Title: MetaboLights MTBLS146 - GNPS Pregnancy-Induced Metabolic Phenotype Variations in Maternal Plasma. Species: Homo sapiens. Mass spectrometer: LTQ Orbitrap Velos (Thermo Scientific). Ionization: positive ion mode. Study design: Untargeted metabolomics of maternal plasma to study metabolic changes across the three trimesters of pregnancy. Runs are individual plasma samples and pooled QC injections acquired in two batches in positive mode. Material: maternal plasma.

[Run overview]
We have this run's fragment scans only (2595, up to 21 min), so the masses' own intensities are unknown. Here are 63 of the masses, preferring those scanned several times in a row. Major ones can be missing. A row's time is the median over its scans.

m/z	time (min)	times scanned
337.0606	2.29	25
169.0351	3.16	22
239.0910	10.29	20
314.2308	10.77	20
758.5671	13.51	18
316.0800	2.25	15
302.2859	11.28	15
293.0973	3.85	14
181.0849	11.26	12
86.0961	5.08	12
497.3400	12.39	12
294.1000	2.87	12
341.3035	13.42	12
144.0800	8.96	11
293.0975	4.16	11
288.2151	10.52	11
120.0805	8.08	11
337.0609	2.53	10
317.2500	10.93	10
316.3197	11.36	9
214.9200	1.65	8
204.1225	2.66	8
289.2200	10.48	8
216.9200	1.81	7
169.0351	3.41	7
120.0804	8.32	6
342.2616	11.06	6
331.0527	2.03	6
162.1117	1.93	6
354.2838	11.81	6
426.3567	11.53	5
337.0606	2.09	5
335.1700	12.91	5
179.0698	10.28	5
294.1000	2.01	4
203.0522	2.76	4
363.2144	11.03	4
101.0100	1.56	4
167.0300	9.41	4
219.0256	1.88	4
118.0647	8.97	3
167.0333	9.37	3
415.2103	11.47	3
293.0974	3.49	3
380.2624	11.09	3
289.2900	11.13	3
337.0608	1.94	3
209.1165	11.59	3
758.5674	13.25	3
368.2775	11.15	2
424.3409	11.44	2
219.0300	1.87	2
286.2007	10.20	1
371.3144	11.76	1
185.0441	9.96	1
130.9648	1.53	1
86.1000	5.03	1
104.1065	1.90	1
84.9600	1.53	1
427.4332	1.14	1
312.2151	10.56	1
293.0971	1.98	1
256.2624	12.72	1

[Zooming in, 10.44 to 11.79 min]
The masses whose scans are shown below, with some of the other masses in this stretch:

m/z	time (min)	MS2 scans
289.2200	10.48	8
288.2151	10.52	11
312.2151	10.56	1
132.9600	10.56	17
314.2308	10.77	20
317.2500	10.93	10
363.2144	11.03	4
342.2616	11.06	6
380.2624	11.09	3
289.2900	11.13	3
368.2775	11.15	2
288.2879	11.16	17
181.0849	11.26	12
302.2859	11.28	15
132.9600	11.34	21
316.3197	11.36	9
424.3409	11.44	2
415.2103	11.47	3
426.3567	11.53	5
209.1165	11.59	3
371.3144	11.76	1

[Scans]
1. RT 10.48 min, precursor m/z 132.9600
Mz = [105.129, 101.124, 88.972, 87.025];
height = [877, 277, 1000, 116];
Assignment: Reads as inorganic or metal-containing ion. A better scan would help confirm this. Confidence 0.78.

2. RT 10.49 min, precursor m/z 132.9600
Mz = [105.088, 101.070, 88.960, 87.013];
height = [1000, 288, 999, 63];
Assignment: Reads as inorganic or metal-containing ion. A better scan would help confirm this. Confidence 0.78.

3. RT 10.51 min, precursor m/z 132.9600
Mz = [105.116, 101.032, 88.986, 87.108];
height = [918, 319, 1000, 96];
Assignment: Reads as inorganic or metal-containing ion. A better scan would help confirm this. Confidence 0.78.

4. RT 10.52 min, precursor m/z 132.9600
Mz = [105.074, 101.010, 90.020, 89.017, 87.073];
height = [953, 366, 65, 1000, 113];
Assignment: Reads as inorganic or metal-containing ion. A better scan would help confirm this. Confidence 0.78.

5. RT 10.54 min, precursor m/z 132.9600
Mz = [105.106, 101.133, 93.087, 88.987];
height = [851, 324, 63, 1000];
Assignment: Reads as inorganic or metal-containing ion. A better scan would help confirm this. Confidence 0.78.

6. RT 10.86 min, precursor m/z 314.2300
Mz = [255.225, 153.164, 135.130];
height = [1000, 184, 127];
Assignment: Ion formula probably C17H32NO4+. A better scan would help confirm this. Much of the strong signal is not assigned to this ion.

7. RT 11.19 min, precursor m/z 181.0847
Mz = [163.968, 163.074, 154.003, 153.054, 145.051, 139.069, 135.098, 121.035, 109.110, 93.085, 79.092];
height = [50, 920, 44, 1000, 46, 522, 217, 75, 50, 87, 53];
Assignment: Mass differences fit H2O to 163.074, C2H4 to 153.054. Ion formula probably C10H13O3+. A better scan would help confirm this. Confidence 0.79.

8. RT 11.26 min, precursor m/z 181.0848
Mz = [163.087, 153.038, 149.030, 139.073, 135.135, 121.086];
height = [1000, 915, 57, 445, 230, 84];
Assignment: Ion formula probably C10H13O3+. A better scan would help confirm this. Much of the strong signal is not assigned to this ion.

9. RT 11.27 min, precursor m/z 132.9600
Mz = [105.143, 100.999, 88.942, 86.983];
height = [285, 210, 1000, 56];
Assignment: Reads as inorganic or metal-containing ion. A better scan would help confirm this. Confidence 0.78.

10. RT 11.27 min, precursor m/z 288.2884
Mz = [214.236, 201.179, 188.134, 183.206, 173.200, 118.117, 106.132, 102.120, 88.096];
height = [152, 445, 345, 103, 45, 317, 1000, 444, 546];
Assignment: Ion formula probably C17H38NO2+. A better scan would help confirm this. Much of the strong signal is not assigned to this ion.

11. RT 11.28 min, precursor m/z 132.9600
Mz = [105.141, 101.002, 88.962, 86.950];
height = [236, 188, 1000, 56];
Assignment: Reads as inorganic or metal-containing ion. A better scan would help confirm this. Confidence 0.78.

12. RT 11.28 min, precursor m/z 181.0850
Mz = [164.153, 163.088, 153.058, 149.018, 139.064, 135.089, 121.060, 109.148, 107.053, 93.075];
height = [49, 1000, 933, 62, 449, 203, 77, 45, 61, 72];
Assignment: Ion formula probably C10H13O3+. A better scan would help confirm this. Much of the strong signal is not assigned to this ion.

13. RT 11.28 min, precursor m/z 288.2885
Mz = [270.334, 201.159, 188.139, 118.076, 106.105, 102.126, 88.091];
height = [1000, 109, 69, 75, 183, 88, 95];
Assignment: Ion formula probably C17H38NO2+. A better scan would help confirm this. Much of the strong signal is not assigned to this ion.

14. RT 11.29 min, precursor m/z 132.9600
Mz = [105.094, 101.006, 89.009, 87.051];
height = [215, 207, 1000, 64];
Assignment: Reads as inorganic or metal-containing ion. A better scan would help confirm this. Confidence 0.78.

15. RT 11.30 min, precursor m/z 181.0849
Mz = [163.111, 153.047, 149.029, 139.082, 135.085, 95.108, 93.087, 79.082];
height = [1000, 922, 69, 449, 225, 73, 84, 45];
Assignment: Ion formula probably C10H13O3+. A better scan would help confirm this. Much of the strong signal is not assigned to this ion.

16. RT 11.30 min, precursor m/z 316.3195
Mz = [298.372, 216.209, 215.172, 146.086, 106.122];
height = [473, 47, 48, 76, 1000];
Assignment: Ion formula probably C19H42NO2+. A better scan would help confirm this. Much of the strong signal is not assigned to this ion.

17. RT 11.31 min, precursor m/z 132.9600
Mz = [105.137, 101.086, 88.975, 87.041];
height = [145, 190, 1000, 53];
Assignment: Reads as inorganic or metal-containing ion. A better scan would help confirm this. Confidence 0.78.

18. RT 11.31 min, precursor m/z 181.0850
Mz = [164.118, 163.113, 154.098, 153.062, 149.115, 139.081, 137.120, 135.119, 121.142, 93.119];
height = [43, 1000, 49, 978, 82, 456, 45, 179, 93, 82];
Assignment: Ion formula probably C10H13O3+. A better scan would help confirm this. Much of the strong signal is not assigned to this ion.

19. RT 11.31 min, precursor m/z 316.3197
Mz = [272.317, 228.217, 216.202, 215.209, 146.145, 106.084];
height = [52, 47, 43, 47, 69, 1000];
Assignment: Ion formula probably C19H42NO2+. A better scan would help confirm this. Much of the strong signal is not assigned to this ion.

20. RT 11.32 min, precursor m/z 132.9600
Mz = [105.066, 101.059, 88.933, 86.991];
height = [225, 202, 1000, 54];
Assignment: Reads as inorganic or metal-containing ion. A better scan would help confirm this. Confidence 0.78.

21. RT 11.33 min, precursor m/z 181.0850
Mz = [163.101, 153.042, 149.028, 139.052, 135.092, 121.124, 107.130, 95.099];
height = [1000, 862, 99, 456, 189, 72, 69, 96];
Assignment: Ion formula probably C10H13O3+. A better scan would help confirm this. Much of the strong signal is not assigned to this ion.

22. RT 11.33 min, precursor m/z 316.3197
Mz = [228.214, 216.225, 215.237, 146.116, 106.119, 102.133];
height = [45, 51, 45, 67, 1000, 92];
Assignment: Ion formula probably C19H42NO2+. A better scan would help confirm this. Much of the strong signal is not assigned to this ion.

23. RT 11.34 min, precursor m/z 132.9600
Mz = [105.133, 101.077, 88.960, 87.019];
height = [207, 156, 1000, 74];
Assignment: Reads as inorganic or metal-containing ion. A better scan would help confirm this. Confidence 0.78.

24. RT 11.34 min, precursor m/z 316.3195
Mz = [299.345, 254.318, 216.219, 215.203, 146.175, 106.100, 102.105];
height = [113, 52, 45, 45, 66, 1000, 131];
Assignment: Ion formula probably C19H42NO2+. A better scan would help confirm this. Much of the strong signal is not assigned to this ion.

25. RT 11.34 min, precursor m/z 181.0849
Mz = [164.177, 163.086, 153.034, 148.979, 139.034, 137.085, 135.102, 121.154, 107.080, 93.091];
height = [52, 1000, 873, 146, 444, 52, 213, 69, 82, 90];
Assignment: Ion formula probably C10H13O3+. A better scan would help confirm this. Much of the strong signal is not assigned to this ion.

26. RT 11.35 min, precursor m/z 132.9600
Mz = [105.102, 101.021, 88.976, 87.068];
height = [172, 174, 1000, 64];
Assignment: Reads as inorganic or metal-containing ion. A better scan would help confirm this. Confidence 0.78.

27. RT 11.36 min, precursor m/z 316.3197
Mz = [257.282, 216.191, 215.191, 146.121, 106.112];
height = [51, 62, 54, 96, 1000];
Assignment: Ion formula probably C19H42NO2+. A better scan would help confirm this. Much of the strong signal is not assigned to this ion.

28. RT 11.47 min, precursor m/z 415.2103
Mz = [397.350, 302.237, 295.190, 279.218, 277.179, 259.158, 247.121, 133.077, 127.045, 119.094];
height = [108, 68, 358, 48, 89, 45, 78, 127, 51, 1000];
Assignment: Ion formula probably C24H31O6+. A better scan would help confirm this. Much of the strong signal is not assigned to this ion.

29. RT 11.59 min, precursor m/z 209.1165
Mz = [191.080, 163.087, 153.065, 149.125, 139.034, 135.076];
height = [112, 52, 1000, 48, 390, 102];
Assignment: The ion is C12H17O3+. A better scan would help confirm this. Much of the strong signal is not assigned to this ion.

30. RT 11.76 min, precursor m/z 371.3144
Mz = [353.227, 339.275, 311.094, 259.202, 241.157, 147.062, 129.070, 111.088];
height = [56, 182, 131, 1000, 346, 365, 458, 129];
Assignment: Ion formula probably C22H43O4+. A better scan would help confirm this. Much of the strong signal is not assigned to this ion.

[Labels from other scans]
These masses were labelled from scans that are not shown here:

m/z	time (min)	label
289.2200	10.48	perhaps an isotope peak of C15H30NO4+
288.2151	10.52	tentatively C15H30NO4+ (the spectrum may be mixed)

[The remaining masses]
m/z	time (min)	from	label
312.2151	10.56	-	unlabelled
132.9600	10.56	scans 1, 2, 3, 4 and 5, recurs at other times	probably an inorganic or metal-containing ion (perhaps background, or a peak's tail)
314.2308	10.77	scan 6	tentatively C17H32NO4+ (the spectrum may be mixed)
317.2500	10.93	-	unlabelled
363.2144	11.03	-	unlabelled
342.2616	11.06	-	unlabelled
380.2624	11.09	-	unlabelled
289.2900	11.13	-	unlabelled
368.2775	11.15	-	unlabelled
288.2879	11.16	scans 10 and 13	tentatively C17H38NO2+ (the spectrum may be mixed)
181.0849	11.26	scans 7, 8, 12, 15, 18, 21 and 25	tentatively C10H13O3+
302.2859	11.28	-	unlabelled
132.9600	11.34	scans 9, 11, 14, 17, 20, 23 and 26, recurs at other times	probably an inorganic or metal-containing ion (perhaps background, or a peak's tail)
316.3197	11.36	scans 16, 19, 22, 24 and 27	tentatively C19H42NO2+ (the spectrum may be mixed)
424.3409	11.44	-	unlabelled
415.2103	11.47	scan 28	tentatively C24H31O6+ (the spectrum may be mixed)
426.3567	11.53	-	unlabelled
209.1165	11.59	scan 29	probably C12H17O3+ (the spectrum may be mixed)
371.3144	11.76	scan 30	tentatively C22H43O4+ (the spectrum may be mixed)